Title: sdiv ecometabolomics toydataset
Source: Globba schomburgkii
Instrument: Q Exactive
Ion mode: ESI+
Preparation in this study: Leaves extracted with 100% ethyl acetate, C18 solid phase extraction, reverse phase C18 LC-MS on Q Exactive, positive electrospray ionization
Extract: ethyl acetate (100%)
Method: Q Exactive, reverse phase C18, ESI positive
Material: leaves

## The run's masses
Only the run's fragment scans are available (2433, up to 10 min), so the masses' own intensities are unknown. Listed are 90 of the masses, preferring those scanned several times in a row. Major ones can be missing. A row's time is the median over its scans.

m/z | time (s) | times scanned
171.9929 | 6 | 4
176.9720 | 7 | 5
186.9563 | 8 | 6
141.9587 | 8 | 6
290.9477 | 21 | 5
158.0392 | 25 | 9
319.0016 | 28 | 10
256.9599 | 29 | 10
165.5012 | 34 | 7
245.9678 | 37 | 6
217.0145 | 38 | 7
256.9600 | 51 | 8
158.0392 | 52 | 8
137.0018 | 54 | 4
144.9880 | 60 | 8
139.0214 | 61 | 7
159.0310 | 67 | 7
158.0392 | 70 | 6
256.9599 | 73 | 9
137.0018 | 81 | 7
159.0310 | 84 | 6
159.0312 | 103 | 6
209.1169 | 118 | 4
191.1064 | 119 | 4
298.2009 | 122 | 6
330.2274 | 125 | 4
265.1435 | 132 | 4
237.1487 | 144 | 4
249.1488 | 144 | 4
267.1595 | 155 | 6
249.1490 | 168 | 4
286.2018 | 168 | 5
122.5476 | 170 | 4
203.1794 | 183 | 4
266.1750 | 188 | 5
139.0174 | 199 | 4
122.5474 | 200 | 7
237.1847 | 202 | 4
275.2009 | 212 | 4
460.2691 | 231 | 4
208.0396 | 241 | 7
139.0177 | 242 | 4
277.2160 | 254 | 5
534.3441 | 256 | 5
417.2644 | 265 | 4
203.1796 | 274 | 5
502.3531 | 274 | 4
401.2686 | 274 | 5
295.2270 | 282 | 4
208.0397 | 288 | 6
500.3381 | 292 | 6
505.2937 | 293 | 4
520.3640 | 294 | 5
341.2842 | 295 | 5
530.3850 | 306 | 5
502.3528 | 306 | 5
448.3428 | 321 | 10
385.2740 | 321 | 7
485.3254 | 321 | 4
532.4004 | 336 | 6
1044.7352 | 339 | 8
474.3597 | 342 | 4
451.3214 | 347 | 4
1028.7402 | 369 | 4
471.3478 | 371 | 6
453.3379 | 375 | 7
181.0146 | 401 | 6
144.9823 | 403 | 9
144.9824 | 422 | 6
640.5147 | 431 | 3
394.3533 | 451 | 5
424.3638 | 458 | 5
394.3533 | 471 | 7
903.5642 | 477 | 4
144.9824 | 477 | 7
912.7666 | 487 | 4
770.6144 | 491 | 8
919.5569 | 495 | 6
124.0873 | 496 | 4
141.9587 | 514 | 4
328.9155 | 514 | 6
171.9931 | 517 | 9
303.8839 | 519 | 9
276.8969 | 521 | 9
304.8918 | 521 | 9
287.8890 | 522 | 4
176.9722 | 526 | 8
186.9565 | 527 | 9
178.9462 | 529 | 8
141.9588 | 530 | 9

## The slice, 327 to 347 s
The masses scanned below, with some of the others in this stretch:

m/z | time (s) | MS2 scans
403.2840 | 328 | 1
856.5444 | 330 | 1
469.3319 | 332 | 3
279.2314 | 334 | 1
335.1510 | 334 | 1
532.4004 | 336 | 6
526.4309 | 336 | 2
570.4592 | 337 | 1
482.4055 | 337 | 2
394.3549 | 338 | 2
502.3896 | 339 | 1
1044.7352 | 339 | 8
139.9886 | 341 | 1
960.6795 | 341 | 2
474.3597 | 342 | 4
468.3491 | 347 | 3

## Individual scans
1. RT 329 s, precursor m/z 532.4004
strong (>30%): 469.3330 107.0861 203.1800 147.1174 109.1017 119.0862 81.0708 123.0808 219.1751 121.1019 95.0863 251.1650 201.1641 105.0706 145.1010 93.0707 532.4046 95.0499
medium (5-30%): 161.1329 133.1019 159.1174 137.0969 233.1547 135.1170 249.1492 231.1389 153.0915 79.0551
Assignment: Ion C32H54NO5+, likely [M+NH4]+ of C32H50O5; structure open. Estimated probability 0.92.
Peaks: 79.0551 C6H7+; 81.0708 C6H9+; 93.0707 C7H9+; 95.0499 C6H7O+; 95.0863 C7H11+; 105.0706 C8H9+; 107.0861 C8H11+; 109.1017 C8H13+; 119.0862 C9H11+; 121.1019 C9H13+; 123.0808 C8H11O+; 133.1019 C10H13+; 135.1170 C10H15+; 137.0969 C9H13O+; 145.1010 C11H13+; 147.1174 C11H15+; 153.0915 C9H13O2+; 159.1174 C12H15+; 161.1329 C12H17+; 201.1641 C15H21+; 203.1800 C15H23+; 219.1751 C15H23O+; 231.1389 C15H19O2+; 233.1547 C15H21O2+; 249.1492 C15H21O3+; 251.1650 C15H23O3+; 469.3330 C30H45O4+; 532.4046 C32H54NO5+ (precursor)

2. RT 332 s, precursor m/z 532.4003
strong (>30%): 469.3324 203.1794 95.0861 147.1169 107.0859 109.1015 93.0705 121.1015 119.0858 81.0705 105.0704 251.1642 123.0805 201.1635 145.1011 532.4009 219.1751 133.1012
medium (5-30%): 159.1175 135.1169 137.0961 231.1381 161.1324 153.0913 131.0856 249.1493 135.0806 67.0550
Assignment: Ion C32H54NO5+, likely [M+NH4]+ of C32H50O5; structure open. Estimated probability 0.92.
Peaks: 67.0550 C5H7+; 81.0705 C6H9+; 93.0705 C7H9+; 95.0861 C7H11+; 105.0704 C8H9+; 107.0859 C8H11+; 109.1015 C8H13+; 119.0858 C9H11+; 121.1015 C9H13+; 123.0805 C8H11O+; 131.0856 C10H11+; 133.1012 C10H13+; 135.0806 C9H11O+; 135.1169 C10H15+; 137.0961 C9H13O+; 145.1011 C11H13+; 147.1169 C11H15+; 153.0913 C9H13O2+; 159.1175 C12H15+; 161.1324 C12H17+; 201.1635 C15H21+; 203.1794 C15H23+; 219.1751 C15H23O+; 231.1381 C15H19O2+; 249.1493 C15H21O3+; 251.1642 C15H23O3+; 469.3324 C30H45O4+; 532.4009 C32H54NO5+ (precursor)

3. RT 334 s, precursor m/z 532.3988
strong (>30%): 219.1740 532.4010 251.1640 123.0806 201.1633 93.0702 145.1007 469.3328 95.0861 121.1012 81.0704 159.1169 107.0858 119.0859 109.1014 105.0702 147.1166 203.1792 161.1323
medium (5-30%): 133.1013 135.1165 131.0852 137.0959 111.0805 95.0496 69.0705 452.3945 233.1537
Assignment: Ion C32H54NO5+, likely [M+NH4]+ of C32H50O5; structure open. Estimated probability 0.91.
Peaks: 69.0705 C5H9+; 81.0704 C6H9+; 93.0702 C7H9+; 95.0496 C6H7O+; 95.0861 C7H11+; 105.0702 C8H9+; 107.0858 C8H11+; 109.1014 C8H13+; 111.0805 C7H11O+; 119.0859 C9H11+; 121.1012 C9H13+; 123.0806 C8H11O+; 131.0852 C10H11+; 133.1013 C10H13+; 135.1165 C10H15+; 137.0959 C9H13O+; 145.1007 C11H13+; 147.1166 C11H15+; 159.1169 C12H15+; 161.1323 C12H17+; 201.1633 C15H21+; 203.1792 C15H23+; 219.1740 C15H23O+; 233.1537 C15H21O2+; 251.1640 C15H23O3+; 469.3328 C30H45O4+; 532.4010 C32H54NO5+ (precursor)

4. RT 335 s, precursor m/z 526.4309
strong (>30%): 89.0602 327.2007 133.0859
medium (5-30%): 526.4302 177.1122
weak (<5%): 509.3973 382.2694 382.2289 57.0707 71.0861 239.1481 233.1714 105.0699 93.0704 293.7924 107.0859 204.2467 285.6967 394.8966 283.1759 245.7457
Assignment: Ion C27H60NO8+, likely [M+NH4]+ of C27H56O8; structure open. Estimated probability 0.98.
Candidates for C27H56O8 [M+NH4]+, with the chance of each: CCCCCCCCCCCCCOCCOCCOCCOCCOCCOCCOCCO: 0.19; CCCCCCCCCCCC(C)OCCOCCOCCOCCOCCOCCOCCO (in silico): 0.10; not listed: 0.71
Peaks: 327.2007 C14H31O8+; 526.4302 C27H60NO8+ (precursor)

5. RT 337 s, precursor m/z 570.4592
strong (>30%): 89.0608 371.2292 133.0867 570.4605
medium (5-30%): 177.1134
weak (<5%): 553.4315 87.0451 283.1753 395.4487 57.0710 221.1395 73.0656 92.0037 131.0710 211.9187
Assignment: Ion C29H64NO9+, likely [M+NH4]+ of C29H60O9; structure open. Estimated probability 0.95. Likely class: Organooxygen compounds.
Candidates for C29H60O9 [M+NH4]+, with the chance of each: CCCCCCCCCCCC(C)OCCOCCOCCOCCOCCOCCOCCOCCO: 0.26; CCCCCCCCCCCCCOCCOCCOCCOCCOCCOCCOCCOCCO: 0.14; CCCCCCCCCCC(CC)OCCOCCOCCOCCOCCOCCOCCOCCO (in silico): 0.04; CCCCCCC(CCCCCC)OCCOCCOCCOCCOCCOCCOCCOCCO (in silico): 0.03; not listed: 0.53
Peaks: 89.0608 C4H9O2+; 133.0867 C6H13O3+; 177.1134 C8H17O4+; 371.2292 C16H35O9+; 553.4315 C29H61O9+ (NH3 lost); 570.4605 C29H64NO9+ (precursor)

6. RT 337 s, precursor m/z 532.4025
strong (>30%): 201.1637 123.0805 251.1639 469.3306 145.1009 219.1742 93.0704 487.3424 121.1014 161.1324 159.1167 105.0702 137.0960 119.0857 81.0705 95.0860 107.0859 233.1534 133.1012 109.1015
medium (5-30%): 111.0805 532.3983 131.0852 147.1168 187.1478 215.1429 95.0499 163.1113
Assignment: The ion is C32H54NO5+. Estimated probability 1.00.
Peaks: 81.0705 C6H9+; 93.0704 C7H9+; 95.0499 C6H7O+; 95.0860 C7H11+; 105.0702 C8H9+; 107.0859 C8H11+; 109.1015 C8H13+; 111.0805 C7H11O+; 119.0857 C9H11+; 121.1014 C9H13+; 123.0805 C8H11O+; 131.0852 C10H11+; 133.1012 C10H13+; 137.0960 C9H13O+; 145.1009 C11H13+; 147.1168 C11H15+; 159.1167 C12H15+; 161.1324 C12H17+; 163.1113 C11H15O+; 187.1478 C14H19+; 201.1637 C15H21+; 215.1429 C15H19O+; 219.1742 C15H23O+; 233.1534 C15H21O2+; 251.1639 C15H23O3+; 469.3306 C30H45O4+; 487.3424 C30H47O5+ (C2H7N lost); 532.3983 C32H54NO5+ (precursor)

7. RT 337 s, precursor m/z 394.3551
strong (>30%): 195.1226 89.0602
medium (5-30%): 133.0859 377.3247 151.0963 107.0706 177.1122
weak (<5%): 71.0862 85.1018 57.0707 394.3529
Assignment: Ion C21H48NO5+, likely [M+NH4]+ of C21H44O5; structure open. Estimated probability 0.98. Likely class: Organooxygen compounds.
Candidates for C21H44O5 [M+NH4]+, with the chance of each: 2-[2-[2-(2-tridecoxyethoxy)ethoxy]ethoxy]ethanol, CCCCCCCCCCCCCOCCOCCOCCOCCO: 0.09; 2-[2-[2-(2-tridecan-7-yloxyethoxy)ethoxy]ethoxy]ethanol, CCCCCCC(CCCCCC)OCCOCCOCCOCCO: 0.06; CCCCCCCCCCCC(C)OCCOCCOCCOCCO (in silico): 0.04; not listed: 0.81
Peaks: 107.0706 C4H11O3+; 151.0963 C6H15O4+; 195.1226 C8H19O5+; 377.3247 C21H45O5+ (NH3 lost); 394.3529 C21H48NO5+ (precursor)

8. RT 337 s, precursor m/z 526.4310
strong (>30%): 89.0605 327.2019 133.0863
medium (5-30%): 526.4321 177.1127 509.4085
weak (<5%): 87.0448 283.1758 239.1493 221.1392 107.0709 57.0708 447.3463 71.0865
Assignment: Ion C27H60NO8+, likely [M+NH4]+ of C27H56O8; structure open. Estimated probability 0.99. Likely class: Organooxygen compounds.
Candidates for C27H56O8 [M+NH4]+, with the chance of each: CCCCCCCCCCCCCOCCOCCOCCOCCOCCOCCOCCO: 0.19; CCCCCCCCCCCC(C)OCCOCCOCCOCCOCCOCCOCCO (in silico): 0.10; not listed: 0.71
Peaks: 327.2019 C14H31O8+; 509.4085 C27H57O8+ (NH3 lost); 526.4321 C27H60NO8+ (precursor)

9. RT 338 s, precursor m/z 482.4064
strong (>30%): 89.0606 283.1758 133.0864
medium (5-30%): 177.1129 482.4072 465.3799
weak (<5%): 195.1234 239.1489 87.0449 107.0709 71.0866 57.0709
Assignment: Ion C25H56NO7+, likely [M+NH4]+ of C25H52O7; structure open. Estimated probability 0.92. Likely class: Organooxygen compounds.
Candidates for C25H52O7 [M+NH4]+, with the chance of each: CCCCCCCCCCCCCOCCOCCOCCOCCOCCOCCO: 0.28; CCCCCCCCCCCC(C)OCCOCCOCCOCCOCCOCCO (in silico): 0.06; not listed: 0.66
Peaks: 283.1758 C12H27O7+; 465.3799 C25H53O7+ (NH3 lost); 482.4072 C25H56NO7+ (precursor)

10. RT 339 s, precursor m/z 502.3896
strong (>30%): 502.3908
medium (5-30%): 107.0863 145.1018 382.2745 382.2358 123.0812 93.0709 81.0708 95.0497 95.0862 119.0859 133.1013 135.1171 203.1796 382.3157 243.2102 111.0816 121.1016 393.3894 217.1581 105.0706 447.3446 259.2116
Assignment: Best ion formula, uncertain: C31H52NO4+. Estimated probability 0.73.
Peaks: 81.0708 C6H9+; 93.0709 C7H9+; 95.0497 C6H7O+; 95.0862 C7H11+; 105.0706 C8H9+; 107.0863 C8H11+; 111.0816 C7H11O+; 119.0859 C9H11+; 121.1016 C9H13+; 123.0812 C8H11O+; 133.1013 C10H13+; 135.1171 C10H15+; 145.1018 C11H13+; 203.1796 C15H23+; 217.1581 C15H21O+; 243.2102 C18H27+; 447.3446 C28H47O4+ (C3H5N lost); 502.3908 C31H52NO4+ (precursor)

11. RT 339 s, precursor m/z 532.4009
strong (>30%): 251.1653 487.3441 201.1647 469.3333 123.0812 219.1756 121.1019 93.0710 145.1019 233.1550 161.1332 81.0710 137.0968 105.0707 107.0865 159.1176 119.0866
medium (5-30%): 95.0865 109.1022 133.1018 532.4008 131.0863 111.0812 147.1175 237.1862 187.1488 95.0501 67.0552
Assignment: Ion C32H54NO5+, likely [M+NH4]+ of C32H50O5; structure open. Estimated probability 0.92.
Peaks: 67.0552 C5H7+; 81.0710 C6H9+; 93.0710 C7H9+; 95.0501 C6H7O+; 95.0865 C7H11+; 105.0707 C8H9+; 107.0865 C8H11+; 109.1022 C8H13+; 111.0812 C7H11O+; 119.0866 C9H11+; 121.1019 C9H13+; 123.0812 C8H11O+; 131.0863 C10H11+; 133.1018 C10H13+; 137.0968 C9H13O+; 145.1019 C11H13+; 147.1175 C11H15+; 159.1176 C12H15+; 161.1332 C12H17+; 187.1488 C14H19+; 201.1647 C15H21+; 219.1756 C15H23O+; 233.1550 C15H21O2+; 237.1862 C15H25O2+; 251.1653 C15H23O3+; 469.3333 C30H45O4+; 487.3441 C30H47O5+ (C2H7N lost); 532.4008 C32H54NO5+ (precursor)

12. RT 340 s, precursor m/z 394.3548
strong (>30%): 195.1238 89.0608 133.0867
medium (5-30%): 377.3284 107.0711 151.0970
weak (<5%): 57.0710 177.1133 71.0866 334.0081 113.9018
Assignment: Ion C21H48NO5+, likely [M+NH4]+ of C21H44O5; structure open. Estimated probability 0.98. Likely class: Organooxygen compounds.
Candidates for C21H44O5 [M+NH4]+, with the chance of each: 2-[2-[2-(2-tridecoxyethoxy)ethoxy]ethoxy]ethanol, CCCCCCCCCCCCCOCCOCCOCCOCCO: 0.09; 2-[2-[2-(2-tridecan-7-yloxyethoxy)ethoxy]ethoxy]ethanol, CCCCCCC(CCCCCC)OCCOCCOCCOCCO: 0.06; CCCCCCCCCCCC(C)OCCOCCOCCOCCO (in silico): 0.04; not listed: 0.81
Peaks: 107.0711 C4H11O3+; 151.0970 C6H15O4+; 195.1238 C8H19O5+; 377.3284 C21H45O5+ (NH3 lost)

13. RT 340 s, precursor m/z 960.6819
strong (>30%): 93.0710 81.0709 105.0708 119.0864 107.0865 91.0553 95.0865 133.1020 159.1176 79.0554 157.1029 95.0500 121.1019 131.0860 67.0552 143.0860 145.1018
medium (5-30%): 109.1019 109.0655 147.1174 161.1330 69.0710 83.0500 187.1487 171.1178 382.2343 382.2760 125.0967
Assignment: By mass alone: 171.1178 C13H15+, 161.1330 C12H17+, 159.1176 C12H15+, 147.1174 C11H15+, 145.1018 C11H13+, 143.0860 C11H11+, 133.1020 C10H13+, 131.0860 C10H11+, 121.1019 C9H13+, 119.0864 C9H11+, 109.1019 C8H13+, 107.0865 C8H11+, 105.0708 C8H9+, 95.0865 C7H11+, 95.0500 C6H7O+, 93.0710 C7H9+, 91.0553 C7H7+, 83.0500 C5H7O+, 81.0709 C6H9+, 79.0554 C6H7+, 69.0710 C5H9+, 67.0552 C5H7+. Formula: undetermined. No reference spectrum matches.

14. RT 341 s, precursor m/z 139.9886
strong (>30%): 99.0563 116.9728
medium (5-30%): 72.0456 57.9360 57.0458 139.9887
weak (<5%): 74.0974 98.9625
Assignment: Formula: undetermined. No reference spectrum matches.

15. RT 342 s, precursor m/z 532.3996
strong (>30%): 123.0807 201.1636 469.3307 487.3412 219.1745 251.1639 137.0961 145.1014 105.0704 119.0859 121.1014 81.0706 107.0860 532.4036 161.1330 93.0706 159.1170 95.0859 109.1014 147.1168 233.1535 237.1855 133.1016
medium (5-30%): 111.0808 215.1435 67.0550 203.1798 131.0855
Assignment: The ion is C32H54NO5+. Estimated probability 1.00.
Peaks: 67.0550 C5H7+; 81.0706 C6H9+; 93.0706 C7H9+; 95.0859 C7H11+; 105.0704 C8H9+; 107.0860 C8H11+; 109.1014 C8H13+; 111.0808 C7H11O+; 119.0859 C9H11+; 121.1014 C9H13+; 123.0807 C8H11O+; 131.0855 C10H11+; 133.1016 C10H13+; 137.0961 C9H13O+; 145.1014 C11H13+; 147.1168 C11H15+; 159.1170 C12H15+; 161.1330 C12H17+; 201.1636 C15H21+; 203.1798 C15H23+; 215.1435 C15H19O+; 219.1745 C15H23O+; 233.1535 C15H21O2+; 237.1855 C15H25O2+; 251.1639 C15H23O3+; 469.3307 C30H45O4+; 487.3412 C30H47O5+ (C2H7N lost); 532.4036 C32H54NO5+ (precursor)

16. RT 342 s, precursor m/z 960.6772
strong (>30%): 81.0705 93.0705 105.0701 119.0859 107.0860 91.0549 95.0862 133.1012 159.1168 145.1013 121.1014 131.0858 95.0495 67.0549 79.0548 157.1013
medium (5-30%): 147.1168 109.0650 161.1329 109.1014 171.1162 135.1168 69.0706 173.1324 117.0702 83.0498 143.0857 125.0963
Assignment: By mass alone: 161.1329 C12H17+, 159.1168 C12H15+, 157.1013 C12H13+, 147.1168 C11H15+, 145.1013 C11H13+, 143.0857 C11H11+, 135.1168 C10H15+, 133.1012 C10H13+, 131.0858 C10H11+, 121.1014 C9H13+, 119.0859 C9H11+, 117.0702 C9H9+, 109.1014 C8H13+, 107.0860 C8H11+, 105.0701 C8H9+, 95.0862 C7H11+, 93.0705 C7H9+, 91.0549 C7H7+, 81.0705 C6H9+, 79.0548 C6H7+, 69.0706 C5H9+, 67.0549 C5H7+. Formula: undetermined. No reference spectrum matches.

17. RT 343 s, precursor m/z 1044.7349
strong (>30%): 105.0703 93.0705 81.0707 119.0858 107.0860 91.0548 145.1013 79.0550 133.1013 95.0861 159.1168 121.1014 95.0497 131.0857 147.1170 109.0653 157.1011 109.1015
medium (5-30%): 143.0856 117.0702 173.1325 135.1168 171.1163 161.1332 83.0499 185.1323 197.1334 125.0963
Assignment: By mass alone: 161.1332 C12H17+, 147.1170 C11H15+, 145.1013 C11H13+, 143.0856 C11H11+, 135.1168 C10H15+, 133.1013 C10H13+, 131.0857 C10H11+, 121.1014 C9H13+, 119.0858 C9H11+, 117.0702 C9H9+, 109.1015 C8H13+, 107.0860 C8H11+, 105.0703 C8H9+, 95.0861 C7H11+, 93.0705 C7H9+, 91.0548 C7H7+, 81.0707 C6H9+, 79.0550 C6H7+. Formula: undetermined. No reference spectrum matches.

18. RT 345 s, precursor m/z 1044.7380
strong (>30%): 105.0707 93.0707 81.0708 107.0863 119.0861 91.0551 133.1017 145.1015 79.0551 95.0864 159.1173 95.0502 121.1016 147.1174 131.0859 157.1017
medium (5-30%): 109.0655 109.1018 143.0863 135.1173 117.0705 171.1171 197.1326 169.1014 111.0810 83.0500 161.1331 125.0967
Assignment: By mass alone: 171.1171 C13H15+, 169.1014 C13H13+, 161.1331 C12H17+, 159.1173 C12H15+, 157.1017 C12H13+, 147.1174 C11H15+, 145.1015 C11H13+, 143.0863 C11H11+, 135.1173 C10H15+, 133.1017 C10H13+, 131.0859 C10H11+, 121.1016 C9H13+, 119.0861 C9H11+, 117.0705 C9H9+, 109.1018 C8H13+, 107.0863 C8H11+, 105.0707 C8H9+, 95.0864 C7H11+, 95.0502 C6H7O+, 93.0707 C7H9+, 91.0551 C7H7+, 83.0500 C5H7O+, 81.0708 C6H9+, 79.0551 C6H7+. Formula: undetermined. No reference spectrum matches.

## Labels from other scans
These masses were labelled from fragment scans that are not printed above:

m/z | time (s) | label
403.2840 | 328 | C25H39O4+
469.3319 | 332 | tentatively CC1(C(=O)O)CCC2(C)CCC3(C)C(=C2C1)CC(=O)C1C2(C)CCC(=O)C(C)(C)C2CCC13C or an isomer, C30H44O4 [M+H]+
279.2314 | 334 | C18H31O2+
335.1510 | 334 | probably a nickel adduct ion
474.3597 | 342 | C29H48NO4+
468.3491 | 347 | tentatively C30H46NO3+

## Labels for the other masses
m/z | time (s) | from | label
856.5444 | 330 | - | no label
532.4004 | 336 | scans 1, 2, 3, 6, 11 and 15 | probably C32H50O5 [M+NH4]+
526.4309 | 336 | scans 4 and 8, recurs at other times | probably C27H56O8 [M+NH4]+ (perhaps background, or a peak's tail)
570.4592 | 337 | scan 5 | probably C29H60O9 [M+NH4]+
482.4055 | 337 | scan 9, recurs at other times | probably C25H52O7 [M+NH4]+ (perhaps background, or a peak's tail)
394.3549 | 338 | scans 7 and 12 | probably C21H44O5 [M+NH4]+
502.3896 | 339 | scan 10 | tentatively C31H52NO4+
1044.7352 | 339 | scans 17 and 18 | no label
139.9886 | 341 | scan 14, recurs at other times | no label (perhaps background, or a peak's tail)
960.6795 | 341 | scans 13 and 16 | no label